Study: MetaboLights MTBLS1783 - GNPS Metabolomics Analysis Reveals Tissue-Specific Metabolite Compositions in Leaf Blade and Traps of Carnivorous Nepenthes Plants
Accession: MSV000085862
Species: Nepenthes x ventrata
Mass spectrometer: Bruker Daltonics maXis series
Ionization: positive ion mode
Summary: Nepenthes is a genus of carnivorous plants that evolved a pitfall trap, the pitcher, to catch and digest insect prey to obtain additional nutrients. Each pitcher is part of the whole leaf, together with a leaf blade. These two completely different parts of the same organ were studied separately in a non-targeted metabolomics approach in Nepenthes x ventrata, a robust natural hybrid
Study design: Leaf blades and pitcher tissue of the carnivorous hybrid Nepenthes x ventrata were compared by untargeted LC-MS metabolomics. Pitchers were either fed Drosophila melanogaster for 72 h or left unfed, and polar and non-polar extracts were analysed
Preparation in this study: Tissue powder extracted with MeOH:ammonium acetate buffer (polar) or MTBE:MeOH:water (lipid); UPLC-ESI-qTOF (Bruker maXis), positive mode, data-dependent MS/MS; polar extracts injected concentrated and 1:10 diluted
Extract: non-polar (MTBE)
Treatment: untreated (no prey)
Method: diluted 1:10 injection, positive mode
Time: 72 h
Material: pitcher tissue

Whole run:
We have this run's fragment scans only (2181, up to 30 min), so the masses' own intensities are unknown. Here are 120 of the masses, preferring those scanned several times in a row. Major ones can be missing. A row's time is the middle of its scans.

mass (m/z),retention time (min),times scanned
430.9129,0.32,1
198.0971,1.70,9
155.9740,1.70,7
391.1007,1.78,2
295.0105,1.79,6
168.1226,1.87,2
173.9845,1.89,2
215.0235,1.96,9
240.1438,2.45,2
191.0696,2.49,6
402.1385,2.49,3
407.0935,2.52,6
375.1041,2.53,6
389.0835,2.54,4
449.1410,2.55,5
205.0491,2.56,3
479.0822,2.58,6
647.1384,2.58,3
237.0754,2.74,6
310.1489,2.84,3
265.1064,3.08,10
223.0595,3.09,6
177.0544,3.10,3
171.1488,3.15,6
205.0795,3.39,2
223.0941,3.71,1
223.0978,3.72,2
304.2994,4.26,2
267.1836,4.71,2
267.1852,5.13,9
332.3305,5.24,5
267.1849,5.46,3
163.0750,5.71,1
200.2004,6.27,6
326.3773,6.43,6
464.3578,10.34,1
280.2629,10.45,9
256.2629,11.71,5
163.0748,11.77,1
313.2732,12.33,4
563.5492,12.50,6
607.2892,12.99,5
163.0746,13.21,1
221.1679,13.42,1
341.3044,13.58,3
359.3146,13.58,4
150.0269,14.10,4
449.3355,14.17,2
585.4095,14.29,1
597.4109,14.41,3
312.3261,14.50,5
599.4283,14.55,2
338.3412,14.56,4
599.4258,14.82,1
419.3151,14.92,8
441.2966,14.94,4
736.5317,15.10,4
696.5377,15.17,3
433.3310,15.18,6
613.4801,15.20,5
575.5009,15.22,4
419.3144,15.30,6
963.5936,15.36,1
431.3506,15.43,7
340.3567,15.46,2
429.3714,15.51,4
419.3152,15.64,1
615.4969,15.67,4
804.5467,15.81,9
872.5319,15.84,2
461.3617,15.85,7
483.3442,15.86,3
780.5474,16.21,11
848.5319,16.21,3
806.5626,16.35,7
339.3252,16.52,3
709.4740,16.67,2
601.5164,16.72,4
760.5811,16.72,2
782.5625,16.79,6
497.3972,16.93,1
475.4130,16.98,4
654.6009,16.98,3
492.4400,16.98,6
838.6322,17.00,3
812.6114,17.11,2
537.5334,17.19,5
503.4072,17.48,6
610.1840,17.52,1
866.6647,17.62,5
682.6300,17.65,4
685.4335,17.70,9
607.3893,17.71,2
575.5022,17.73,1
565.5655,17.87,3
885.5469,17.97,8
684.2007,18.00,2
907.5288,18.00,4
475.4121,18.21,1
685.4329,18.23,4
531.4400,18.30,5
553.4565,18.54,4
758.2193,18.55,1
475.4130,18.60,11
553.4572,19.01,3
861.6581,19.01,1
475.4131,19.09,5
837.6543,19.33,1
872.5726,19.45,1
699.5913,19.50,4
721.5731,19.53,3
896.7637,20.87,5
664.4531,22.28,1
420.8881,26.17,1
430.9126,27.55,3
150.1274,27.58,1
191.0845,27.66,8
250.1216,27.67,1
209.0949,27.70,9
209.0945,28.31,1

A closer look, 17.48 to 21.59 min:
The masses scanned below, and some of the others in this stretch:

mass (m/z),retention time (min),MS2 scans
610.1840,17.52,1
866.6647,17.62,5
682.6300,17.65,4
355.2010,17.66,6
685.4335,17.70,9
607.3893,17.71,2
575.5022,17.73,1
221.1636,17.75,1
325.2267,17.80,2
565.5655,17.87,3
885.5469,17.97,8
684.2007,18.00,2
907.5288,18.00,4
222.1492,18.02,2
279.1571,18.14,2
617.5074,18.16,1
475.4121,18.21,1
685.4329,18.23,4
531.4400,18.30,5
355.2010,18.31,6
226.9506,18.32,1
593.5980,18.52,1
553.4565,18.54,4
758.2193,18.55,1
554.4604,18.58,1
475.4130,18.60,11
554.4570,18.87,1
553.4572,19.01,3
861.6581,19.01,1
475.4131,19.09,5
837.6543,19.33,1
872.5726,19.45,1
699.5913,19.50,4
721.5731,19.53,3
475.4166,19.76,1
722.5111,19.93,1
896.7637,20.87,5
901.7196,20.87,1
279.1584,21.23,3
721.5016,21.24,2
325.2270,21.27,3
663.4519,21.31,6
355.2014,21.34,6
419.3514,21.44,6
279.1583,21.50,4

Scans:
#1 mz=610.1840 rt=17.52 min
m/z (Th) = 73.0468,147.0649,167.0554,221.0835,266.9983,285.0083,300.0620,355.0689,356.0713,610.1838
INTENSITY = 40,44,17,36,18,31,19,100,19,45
Unknown.

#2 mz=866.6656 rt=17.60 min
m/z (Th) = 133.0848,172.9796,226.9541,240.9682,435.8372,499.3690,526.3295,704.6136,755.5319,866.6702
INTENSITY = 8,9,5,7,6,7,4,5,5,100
Tentative composition C48H93NNaO10+.

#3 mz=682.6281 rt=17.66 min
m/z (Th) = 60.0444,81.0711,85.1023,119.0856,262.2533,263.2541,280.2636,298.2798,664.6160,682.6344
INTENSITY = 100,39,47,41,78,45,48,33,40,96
Composition C42H84NO5+; not identified further. This scan alone may not settle the call.

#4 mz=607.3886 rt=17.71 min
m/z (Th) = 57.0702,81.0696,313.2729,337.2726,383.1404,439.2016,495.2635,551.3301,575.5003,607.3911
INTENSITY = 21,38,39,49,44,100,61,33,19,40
C38H56O4P+; most likely C38H55O4P as [M+H]+. No structure assigned. Estimated probability 0.90. Class: Organic phosphoric acids and derivatives.
Candidates for C38H55O4P [M+H]+, with the chance of each: CC(C)(C)c1ccc(OP(=O)(Oc2ccc(C(C)(C)C)cc2C(C)(C)C)Oc2ccc(C(C)(C)C)cc2C(C)(C)C)cc1 (in silico) 0.12 | (2-tert-butylphenyl) bis(2,4-ditert-butylphenyl) phosphate, CC(C)(C)c1ccc(OP(=O)(Oc2ccccc2C(C)(C)C)Oc2ccc(C(C)(C)C)cc2C(C)(C)C)c(C(C)(C)C)c1 0.03 | something else 0.85
Assigned peaks: 57.0702 = C4H9+ | 81.0696 = C6H9+ | 383.1404 = C22H24O4P+ | 439.2016 = C26H32O4P+ | 495.2635 = C30H40O4P+ | 551.3301 = C34H48O4P+ (loss of C4H8) | 607.3911 = C38H56O4P+ (precursor)

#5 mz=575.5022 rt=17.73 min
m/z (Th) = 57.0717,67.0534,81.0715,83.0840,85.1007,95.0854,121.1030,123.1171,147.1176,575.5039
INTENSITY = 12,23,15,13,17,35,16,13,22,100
Tentative composition C37H67O4+.

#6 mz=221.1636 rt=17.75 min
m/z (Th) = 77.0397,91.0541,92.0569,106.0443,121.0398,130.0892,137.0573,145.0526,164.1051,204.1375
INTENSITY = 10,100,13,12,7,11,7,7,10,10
C13H21N2O+; most likely C13H20N2O as [M+H]+. No structure assigned. This scan alone may not settle the call. Estimated probability 0.78.
Assigned peaks: 91.0541 = C7H7+ | 121.0398 = C6H5N2O+ | 204.1375 = C13H18NO+ (loss of NH3)

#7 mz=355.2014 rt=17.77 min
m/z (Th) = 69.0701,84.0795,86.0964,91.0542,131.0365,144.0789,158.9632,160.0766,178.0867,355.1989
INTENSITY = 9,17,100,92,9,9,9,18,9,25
By mass alone: 91.0542 C7H7+, 86.0964 C5H12N+, 84.0795 C5H10N+, 69.0701 C5H9+. Possible markers: 91.0542 (benzyl or tropylium), 86.0964 (leucine or isoleucine immonium), 84.0795 (lysine or pipecolate immonium). Formula candidates: C21H27N2O3+, score 0.27.

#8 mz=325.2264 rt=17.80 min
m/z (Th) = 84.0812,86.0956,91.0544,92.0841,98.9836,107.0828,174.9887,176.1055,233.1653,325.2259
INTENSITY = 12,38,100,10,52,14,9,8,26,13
[M]+ of C21H29N2O, probably Denatonium, CC[N+](CC)(CC(=O)Nc1c(C)cccc1C)Cc1ccccc1. Estimated probability 0.86. Class: Carboxylic acids and derivatives.
Candidates for C21H29N2O [M]+, with the chance of each: Denatonium, CC[N+](CC)(CC(=O)Nc1c(C)cccc1C)Cc1ccccc1 0.86 | something else 0.14
Assigned peaks: 84.0812 = C5H10N+ | 86.0956 = C5H12N+ | 91.0544 = C7H7+ benzyl/tropylium | 176.1055 = C11H14NO+ | 233.1653 = C14H21N2O+ (loss of C7H8) | 325.2259 = C21H29N2O+ (precursor)

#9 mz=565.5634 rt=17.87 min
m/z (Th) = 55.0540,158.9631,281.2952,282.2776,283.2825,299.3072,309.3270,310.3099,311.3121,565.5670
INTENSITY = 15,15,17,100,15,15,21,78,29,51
[M+H]+ of C36H72N2O2; probably N-[2-(hexadecanoylamino)ethyl]octadecanamide, CCCCCCCCCCCCCCCCCC(=O)NCCNC(=O)CCCCCCCCCCCCCCC or a near isomer. Estimated probability 0.75.
Assigned peaks: 55.0540 = C4H7+ | 281.2952 = C18H37N2+ | 282.2776 = C18H36NO+ | 299.3072 = C18H39N2O+ | 309.3270 = C20H41N2+ | 310.3099 = C20H40NO+ | 565.5670 = C36H73N2O2+ (precursor)

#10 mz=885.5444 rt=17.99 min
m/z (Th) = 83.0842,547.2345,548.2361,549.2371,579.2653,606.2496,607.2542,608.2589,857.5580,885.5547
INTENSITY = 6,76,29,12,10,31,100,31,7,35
C55H73N4O6+; most likely C55H72N4O6 as [M+H]+. No structure assigned. Estimated probability 0.88.
Assigned peaks: 83.0842 = C6H11+ | 547.2345 = C33H31N4O4+ | 606.2496 = C35H34N4O6+• | 607.2542 = C35H35N4O6+ | 857.5580 = C54H73N4O5+ (loss of CO) | 885.5547 = C55H73N4O6+ (precursor)

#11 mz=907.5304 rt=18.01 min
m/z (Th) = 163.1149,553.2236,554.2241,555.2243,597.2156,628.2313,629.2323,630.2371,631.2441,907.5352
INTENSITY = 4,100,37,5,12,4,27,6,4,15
Elutes with scan 10, and together they fit one molecule, C55H72N4O6, as [M+H]+ there and [M+Na]+ here. So this ion is probably C55H72N4NaO6+.
Candidates for C55H72N4O6 [M+Na]+, with the chance of each: Pheophytin-b, C=Cc1c(C)c2cc3nc(c4c5[nH]c(cc6nc(cc1[nH]2)C(C=O)=C6CC)c(C)c5C(=O)C4C(=O)OC)C(CCC(=O)OCC=C(C)CCCC(C)CCCC(C)CCCC(C)C)C3C 0.12 | something else 0.88
Assigned peaks: 629.2323 = C35H34N4NaO6+ | 907.5352 = C55H72N4NaO6+ (precursor)

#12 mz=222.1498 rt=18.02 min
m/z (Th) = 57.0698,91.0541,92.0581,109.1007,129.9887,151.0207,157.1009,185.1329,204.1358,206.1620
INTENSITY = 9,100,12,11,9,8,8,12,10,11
Tentative composition C13H20NO2+. This scan alone may not settle the call. Estimated probability 0.89.
Assigned peaks: 57.0698 = C4H9+ | 91.0541 = C7H7+ | 109.1007 = C8H13+ | 157.1009 = C12H13+

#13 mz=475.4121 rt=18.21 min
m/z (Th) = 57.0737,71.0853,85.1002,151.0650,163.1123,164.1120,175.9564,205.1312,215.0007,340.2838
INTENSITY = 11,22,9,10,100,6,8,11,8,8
Tentative composition C31H55O3+. Estimated probability 0.90.
Candidates for C31H54O3 [M+H]+, with the chance of each: octadecyl 3-(3-butyl-4-hydroxyphenyl)propanoate, CCCCCCCCCCCCCCCCCCOC(=O)CCc1ccc(O)c(CCCC)c1 0.05 | octadecan-2-yl 3-(3-butyl-4-hydroxyphenyl)propanoate, CCCCCCCCCCCCCCCCC(C)OC(=O)CCc1ccc(O)c(CCCC)c1 0.04 | octadecyl 3-(3-tert-butyl-4-hydroxyphenyl)propanoate, CCCCCCCCCCCCCCCCCCOC(=O)CCc1ccc(O)c(C(C)(C)C)c1 0.04 | something else 0.87
Assigned peaks: 71.0853 = C5H11+ | 85.1002 = C6H13+ | 163.1123 = C11H15O+

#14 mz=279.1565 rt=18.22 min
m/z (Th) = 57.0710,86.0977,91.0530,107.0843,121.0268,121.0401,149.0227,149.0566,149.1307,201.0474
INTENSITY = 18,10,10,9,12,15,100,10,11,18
By mass alone: 57.0710 C4H9+.

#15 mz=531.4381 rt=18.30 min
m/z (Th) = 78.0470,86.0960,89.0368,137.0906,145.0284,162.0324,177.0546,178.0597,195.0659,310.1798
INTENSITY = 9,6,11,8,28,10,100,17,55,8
Composition C34H59O4+; not identified further. This scan alone may not settle the call. Estimated probability 0.93.
Assigned peaks: 145.0284 = C9H5O2+ | 177.0546 = C10H9O3+ | 195.0659 = C10H11O4+

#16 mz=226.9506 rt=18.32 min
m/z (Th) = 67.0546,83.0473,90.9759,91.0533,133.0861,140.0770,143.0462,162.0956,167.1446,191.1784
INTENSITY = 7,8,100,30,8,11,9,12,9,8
No confident match or formula.

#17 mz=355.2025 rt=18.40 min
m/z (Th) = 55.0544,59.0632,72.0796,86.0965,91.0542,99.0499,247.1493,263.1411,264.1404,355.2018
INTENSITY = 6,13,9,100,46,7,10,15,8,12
Tentative composition C21H27N2O3+. This scan alone may not settle the call. Estimated probability 0.83.
Assigned peaks: 55.0544 = C4H7+ | 72.0796 = C4H10N+ | 86.0965 = C5H12N+ | 91.0542 = C7H7+ | 247.1493 = C19H19+ | 263.1411 = C19H19O+ (loss of C2H8N2O2) | 355.2018 = C21H27N2O3+ (precursor)

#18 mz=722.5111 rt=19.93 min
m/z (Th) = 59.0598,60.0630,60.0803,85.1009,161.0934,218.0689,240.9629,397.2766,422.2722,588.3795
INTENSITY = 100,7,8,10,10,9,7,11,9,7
By mass alone: 85.1009 C6H13+, 60.0803 C3H10N+, 59.0598 C2H7N2+.

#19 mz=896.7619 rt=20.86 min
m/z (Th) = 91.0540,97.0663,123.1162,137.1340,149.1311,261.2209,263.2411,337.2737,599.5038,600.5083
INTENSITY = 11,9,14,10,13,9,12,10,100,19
Lipid: TG 54:6 (C57H98O6, [M+NH4]+).
Assigned peaks: 91.0540 = C7H7+ | 123.1162 = C9H15+ | 149.1311 = C11H17+ | 261.2209 = C18H29O+ | 337.2737 = C21H37O3+ | 599.5038 = C39H67O4+

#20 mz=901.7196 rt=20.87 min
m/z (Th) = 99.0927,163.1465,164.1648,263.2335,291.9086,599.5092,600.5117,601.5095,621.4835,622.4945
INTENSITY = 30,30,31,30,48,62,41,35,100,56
Appears at about the same time as scan 19, and the two masses fit one molecule, C57H98O6, as [M+NH4]+ there and [M+Na]+ here. The ion is then C57H98NaO6+.

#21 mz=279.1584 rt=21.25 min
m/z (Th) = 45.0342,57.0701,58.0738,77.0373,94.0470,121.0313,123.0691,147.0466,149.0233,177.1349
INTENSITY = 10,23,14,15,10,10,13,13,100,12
C16H23O4+; most likely C16H22O4 as [M+H]+. No structure assigned. Estimated probability 0.84. Class: Benzene and substituted derivatives.
Candidates for C16H22O4 [M+H]+, with the chance of each: Diisobutyl phthalate, CC(C)COC(=O)c1ccccc1C(=O)OCC(C)C 0.10 | Dibutyl phthalate, CCCCOC(=O)c1ccccc1C(=O)OCCCC 0.03 | something else 0.87
Assigned peaks: 45.0342 = C2H5O+ | 57.0701 = C4H9+ | 77.0373 = C6H5+ | 149.0233 = C8H5O3+

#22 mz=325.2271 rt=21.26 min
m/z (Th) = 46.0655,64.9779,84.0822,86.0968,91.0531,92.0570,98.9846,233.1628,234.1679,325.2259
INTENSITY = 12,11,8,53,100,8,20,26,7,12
[M]+ of C21H29N2O, probably Denatonium, CC[N+](CC)(CC(=O)Nc1c(C)cccc1C)Cc1ccccc1. Estimated probability 0.86.
Candidates for C21H29N2O [M]+, with the chance of each: Denatonium, CC[N+](CC)(CC(=O)Nc1c(C)cccc1C)Cc1ccccc1 0.86 | something else 0.14
Assigned peaks: 46.0655 = C2H8N+ | 86.0968 = C5H12N+ | 91.0531 = C7H7+ benzyl/tropylium | 233.1628 = C14H21N2O+ (loss of C7H8) | 325.2259 = C21H29N2O+ (precursor)

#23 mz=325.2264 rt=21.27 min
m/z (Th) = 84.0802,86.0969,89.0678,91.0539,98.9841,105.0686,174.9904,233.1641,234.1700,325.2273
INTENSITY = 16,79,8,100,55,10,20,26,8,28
[M]+ of C21H29N2O, probably Denatonium, CC[N+](CC)(CC(=O)Nc1c(C)cccc1C)Cc1ccccc1. Estimated probability 0.87. Class: Carboxylic acids and derivatives.
Candidates for C21H29N2O [M]+, with the chance of each: Denatonium, CC[N+](CC)(CC(=O)Nc1c(C)cccc1C)Cc1ccccc1 0.87 | something else 0.13
Assigned peaks: 84.0802 = C5H10N+ | 86.0969 = C5H12N+ | 91.0539 = C7H7+ benzyl/tropylium | 105.0686 = C8H9+ (piece *c1c(C)cccc1C) | 233.1641 = C14H21N2O+ (loss of C7H8) | 325.2273 = C21H29N2O+ (precursor)

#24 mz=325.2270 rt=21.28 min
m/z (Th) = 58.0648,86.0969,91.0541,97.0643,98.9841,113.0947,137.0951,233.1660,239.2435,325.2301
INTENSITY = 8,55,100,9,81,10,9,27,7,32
[M]+ of C21H29N2O, probably Denatonium, CC[N+](CC)(CC(=O)Nc1c(C)cccc1C)Cc1ccccc1. Estimated probability 0.87. Class: Carboxylic acids and derivatives.
Candidates for C21H29N2O [M]+, with the chance of each: Denatonium, CC[N+](CC)(CC(=O)Nc1c(C)cccc1C)Cc1ccccc1 0.87 | something else 0.13
Assigned peaks: 58.0648 = C3H8N+ | 86.0969 = C5H12N+ | 91.0541 = C7H7+ benzyl/tropylium | 97.0643 = C6H9O+ | 113.0947 = C7H13O+ | 137.0951 = C9H13O+ | 233.1660 = C14H21N2O+ (loss of C7H8) | 325.2301 = C21H29N2O+ (precursor)

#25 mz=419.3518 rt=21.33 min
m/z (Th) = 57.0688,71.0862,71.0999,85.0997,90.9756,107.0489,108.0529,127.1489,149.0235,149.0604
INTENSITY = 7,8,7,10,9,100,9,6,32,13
C27H47O3+; most likely C27H46O3 as [M+H]+. No structure assigned. Estimated probability 0.94. Class: Fatty Acyls.
Candidates for C27H46O3 [M+H]+, with the chance of each: octadecyl 3-(4-hydroxyphenyl)propanoate, CCCCCCCCCCCCCCCCCCOC(=O)CCc1ccc(O)cc1 0.29 | something else 0.71
Assigned peaks: 57.0688 = C4H9+ | 71.0862 = C5H11+ | 85.0997 = C6H13+ | 107.0489 = C7H7O+ | 127.1489 = C9H19+ | 149.0604 = C9H9O2+

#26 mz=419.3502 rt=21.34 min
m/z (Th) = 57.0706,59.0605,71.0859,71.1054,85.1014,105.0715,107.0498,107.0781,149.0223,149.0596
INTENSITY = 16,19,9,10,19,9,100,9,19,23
C27H47O3+; most likely C27H46O3 as [M+H]+. No structure assigned. This scan alone may not settle the call. Estimated probability 0.92.
Candidates for C27H46O3 [M+H]+, with the chance of each: octadecyl 3-(4-hydroxyphenyl)propanoate, CCCCCCCCCCCCCCCCCCOC(=O)CCc1ccc(O)cc1 0.26 | something else 0.74
Assigned peaks: 57.0706 = C4H9+ | 71.0859 = C5H11+ | 85.1014 = C6H13+ | 107.0498 = C7H7O+ | 149.0596 = C9H9O2+

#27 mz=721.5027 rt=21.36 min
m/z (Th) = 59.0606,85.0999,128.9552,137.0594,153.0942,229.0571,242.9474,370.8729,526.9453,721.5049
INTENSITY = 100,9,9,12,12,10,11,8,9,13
By mass alone: 85.0999 C6H13+, 59.0606 C2H7N2+.

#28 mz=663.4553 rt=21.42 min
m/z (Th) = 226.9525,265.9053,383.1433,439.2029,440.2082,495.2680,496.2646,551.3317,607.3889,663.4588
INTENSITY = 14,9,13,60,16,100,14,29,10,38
Tentative composition C42H64O4P+. Estimated probability 0.83. Class: Organic phosphoric acids and derivatives.
Candidates for C42H63O4P [M+H]+, with the chance of each: Tris(2,4-di-tert-butylphenyl)phosphate, CC(C)(C)c1ccc(OP(=O)(Oc2ccc(C(C)(C)C)cc2C(C)(C)C)Oc2ccc(C(C)(C)C)cc2C(C)(C)C)c(C(C)(C)C)c1 0.20 | tris(2,6-ditert-butylphenyl) phosphate, CC(C)(C)c1cccc(C(C)(C)C)c1OP(=O)(Oc1c(C(C)(C)C)cccc1C(C)(C)C)Oc1c(C(C)(C)C)cccc1C(C)(C)C 0.06 | something else 0.74
Assigned peaks: 439.2029 = C26H32O4P+ | 495.2680 = C30H40O4P+ | 607.3889 = C38H56O4P+ (loss of C4H8) | 663.4588 = C42H64O4P+ (precursor)

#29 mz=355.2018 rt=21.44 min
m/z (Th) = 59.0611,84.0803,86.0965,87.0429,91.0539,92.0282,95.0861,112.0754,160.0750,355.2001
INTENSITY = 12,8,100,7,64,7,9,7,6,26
Composition C21H27N2O3+; not identified further. This scan alone may not settle the call. Estimated probability 0.90.
Assigned peaks: 59.0611 = C2H7N2+ | 84.0803 = C5H10N+ | 86.0965 = C5H12N+ | 87.0429 = C4H7O2+ | 91.0539 = C7H7+ | 95.0861 = C7H11+ | 112.0754 = C6H10NO+ | 160.0750 = C10H10NO+ | 355.2001 = C21H27N2O3+ (precursor)

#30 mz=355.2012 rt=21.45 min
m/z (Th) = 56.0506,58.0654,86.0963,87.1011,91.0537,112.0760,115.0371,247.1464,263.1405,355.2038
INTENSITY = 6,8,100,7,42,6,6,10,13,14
Composition C21H27N2O3+; not identified further. This scan alone may not settle the call. Estimated probability 0.91.
Assigned peaks: 56.0506 = C3H6N+ | 58.0654 = C3H8N+ | 86.0963 = C5H12N+ | 91.0537 = C7H7+ | 112.0760 = C6H10NO+ | 247.1464 = C19H19+ | 263.1405 = C19H19O+ (loss of C2H8N2O2) | 355.2038 = C21H27N2O3+ (precursor)

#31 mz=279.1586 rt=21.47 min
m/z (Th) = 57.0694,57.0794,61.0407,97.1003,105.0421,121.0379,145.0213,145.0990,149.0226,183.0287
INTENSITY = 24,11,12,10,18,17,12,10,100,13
C16H23O4+; most likely C16H22O4 as [M+H]+. No structure assigned. Estimated probability 0.88. Class: Benzene and substituted derivatives.
Candidates for C16H22O4 [M+H]+, with the chance of each: Dibutyl phthalate, CCCCOC(=O)c1ccccc1C(=O)OCCCC 0.29 | Diisobutyl phthalate, CC(C)COC(=O)c1ccccc1C(=O)OCC(C)C 0.08 | Octyl hydrogen phthalate, CCCCCCCCOC(=O)c1ccccc1C(=O)O 0.04 | something else 0.59
Assigned peaks: 57.0694 = C4H9+ | 97.1003 = C7H13+ | 149.0226 = C8H5O3+

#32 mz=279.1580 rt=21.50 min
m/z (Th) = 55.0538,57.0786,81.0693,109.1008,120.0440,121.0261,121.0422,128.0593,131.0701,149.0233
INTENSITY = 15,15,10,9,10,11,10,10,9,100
C16H23O4+; most likely C16H22O4 as [M+H]+. No structure assigned. Estimated probability 0.89. Class: Benzene and substituted derivatives.
Assigned peaks: 55.0538 = C4H7+ | 81.0693 = C6H9+ | 109.1008 = C8H13+ | 131.0701 = C6H11O3+ | 149.0233 = C8H5O3+

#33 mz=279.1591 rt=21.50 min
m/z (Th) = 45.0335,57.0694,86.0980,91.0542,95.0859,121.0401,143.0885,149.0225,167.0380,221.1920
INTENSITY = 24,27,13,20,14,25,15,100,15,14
By mass alone: 95.0859 C7H11+, 91.0542 C7H7+, 57.0694 C4H9+, 45.0335 C2H5O+. Possible markers: 91.0542 (benzyl or tropylium).

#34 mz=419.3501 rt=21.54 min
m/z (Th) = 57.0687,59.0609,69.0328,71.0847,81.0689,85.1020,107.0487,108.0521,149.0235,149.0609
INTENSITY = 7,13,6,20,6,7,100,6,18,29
C27H47O3+; most likely C27H46O3 as [M+H]+. No structure assigned. Estimated probability 0.94. Class: Fatty Acyls.
Candidates for C27H46O3 [M+H]+, with the chance of each: octadecyl 3-(4-hydroxyphenyl)propanoate, CCCCCCCCCCCCCCCCCCOC(=O)CCc1ccc(O)cc1 0.29 | something else 0.71
Assigned peaks: 57.0687 = C4H9+ | 69.0328 = C4H5O+ | 71.0847 = C5H11+ | 81.0689 = C6H9+ | 85.1020 = C6H13+ | 107.0487 = C7H7O+

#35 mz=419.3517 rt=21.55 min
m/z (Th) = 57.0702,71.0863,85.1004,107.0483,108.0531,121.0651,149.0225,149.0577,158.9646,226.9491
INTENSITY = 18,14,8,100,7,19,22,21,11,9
C27H47O3+; most likely C27H46O3 as [M+H]+. No structure assigned. This scan alone may not settle the call. Estimated probability 0.91.
Candidates for C27H46O3 [M+H]+, with the chance of each: octadecyl 3-(4-hydroxyphenyl)propanoate, CCCCCCCCCCCCCCCCCCOC(=O)CCc1ccc(O)cc1 0.30 | 3-(4-octadecoxyphenyl)propanoic acid, CCCCCCCCCCCCCCCCCCOc1ccc(CCC(=O)O)cc1 0.03 | something else 0.67
Assigned peaks: 57.0702 = C4H9+ | 71.0863 = C5H11+ | 85.1004 = C6H13+ | 107.0483 = C7H7O+ | 121.0651 = C8H9O+

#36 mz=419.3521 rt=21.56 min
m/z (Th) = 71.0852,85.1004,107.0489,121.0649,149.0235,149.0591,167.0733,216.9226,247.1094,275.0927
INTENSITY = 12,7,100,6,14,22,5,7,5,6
C27H47O3+; most likely C27H46O3 as [M+H]+. No structure assigned. Estimated probability 0.95. Class: Fatty Acyls.
Candidates for C27H46O3 [M+H]+, with the chance of each: octadecyl 3-(4-hydroxyphenyl)propanoate, CCCCCCCCCCCCCCCCCCOC(=O)CCc1ccc(O)cc1 0.29 | something else 0.71
Assigned peaks: 71.0852 = C5H11+ | 85.1004 = C6H13+ | 107.0489 = C7H7O+ | 121.0649 = C8H9O+ | 149.0591 = C9H9O2+

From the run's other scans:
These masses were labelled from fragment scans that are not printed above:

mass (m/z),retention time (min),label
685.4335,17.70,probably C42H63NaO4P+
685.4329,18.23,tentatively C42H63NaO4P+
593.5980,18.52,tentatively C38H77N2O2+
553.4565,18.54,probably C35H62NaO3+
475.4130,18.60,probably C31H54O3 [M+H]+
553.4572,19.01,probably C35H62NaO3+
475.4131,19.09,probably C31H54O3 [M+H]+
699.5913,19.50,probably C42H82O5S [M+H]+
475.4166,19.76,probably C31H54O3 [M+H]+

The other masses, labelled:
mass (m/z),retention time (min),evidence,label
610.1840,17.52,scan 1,unknown
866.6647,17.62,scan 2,tentatively C48H93NNaO10+
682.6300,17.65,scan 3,probably C42H84NO5+
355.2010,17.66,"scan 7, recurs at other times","unknown (perhaps background, or a peak's tail)"
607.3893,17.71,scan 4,probably C38H55O4P [M+H]+
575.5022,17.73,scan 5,tentatively C37H67O4+
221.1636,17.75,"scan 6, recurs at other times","probably C13H20N2O [M+H]+ (perhaps background, or a peak's tail)"
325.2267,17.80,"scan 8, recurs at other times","likely Denatonium, C21H29N2O [M]+, usually a lab contaminant (perhaps background, or a peak's tail)"
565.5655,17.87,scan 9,"likely N-[2-(hexadecanoylamino)ethyl]octadecanamide or an isomer, C36H72N2O2 [M+H]+, usually a lab contaminant"
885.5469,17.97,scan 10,probably C55H72N4O6 [M+H]+
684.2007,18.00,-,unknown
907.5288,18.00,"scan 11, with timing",probably [M+Na]+ of the molecule that gives 885.5469 (C55H72N4O6)
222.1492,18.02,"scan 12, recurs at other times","tentatively C13H20NO2+ (perhaps background, or a peak's tail)"
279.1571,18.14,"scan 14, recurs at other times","unknown (perhaps background, or a peak's tail)"
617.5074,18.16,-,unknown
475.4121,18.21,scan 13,tentatively C31H55O3+
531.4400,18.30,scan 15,probably C34H59O4+
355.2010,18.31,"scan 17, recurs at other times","tentatively C21H27N2O3+ (perhaps background, or a peak's tail)"
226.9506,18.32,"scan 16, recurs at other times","unknown (perhaps background, or a peak's tail)"
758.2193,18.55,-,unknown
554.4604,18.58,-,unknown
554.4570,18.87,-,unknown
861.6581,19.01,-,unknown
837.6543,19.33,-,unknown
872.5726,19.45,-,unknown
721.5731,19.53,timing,probably [M+Na]+ of the molecule that gives 699.5913 (C42H82O5S)
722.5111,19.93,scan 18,unknown
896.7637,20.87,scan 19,"TG 54:6, C57H98O6 [M+NH4]+"
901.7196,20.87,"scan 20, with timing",probably [M+Na]+ of the molecule that gives 896.7637 (TG 54:6)
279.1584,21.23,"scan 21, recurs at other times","probably C16H22O4 [M+H]+ (perhaps background, or a peak's tail)"
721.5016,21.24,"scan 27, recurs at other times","unknown (perhaps background, or a peak's tail)"
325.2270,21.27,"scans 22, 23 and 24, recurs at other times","likely Denatonium, C21H29N2O [M]+, usually a lab contaminant (perhaps background, or a peak's tail)"
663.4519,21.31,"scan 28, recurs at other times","tentatively C42H64O4P+ (perhaps background, or a peak's tail)"
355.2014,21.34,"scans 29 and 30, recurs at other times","probably C21H27N2O3+ (perhaps background, or a peak's tail)"
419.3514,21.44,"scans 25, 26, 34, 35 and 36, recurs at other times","probably C27H46O3 [M+H]+ (perhaps background, or a peak's tail)"
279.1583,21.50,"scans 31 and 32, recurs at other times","probably C16H22O4 [M+H]+ (perhaps background, or a peak's tail)"

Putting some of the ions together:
- At 17.97 min, 2 masses probably come from one molecule, C55H72N4O6: 885.5469 [M+H]+ and 907.5288 [M+Na]+.
- At 19.50 min, 2 masses probably come from one molecule, C42H82O5S: 699.5913 [M+H]+ and 721.5731 [M+Na]+.
- At 20.87 min, 2 masses probably come from one molecule, TG 54:6 (C57H98O6): 896.7637 [M+NH4]+ and 901.7196 [M+Na]+.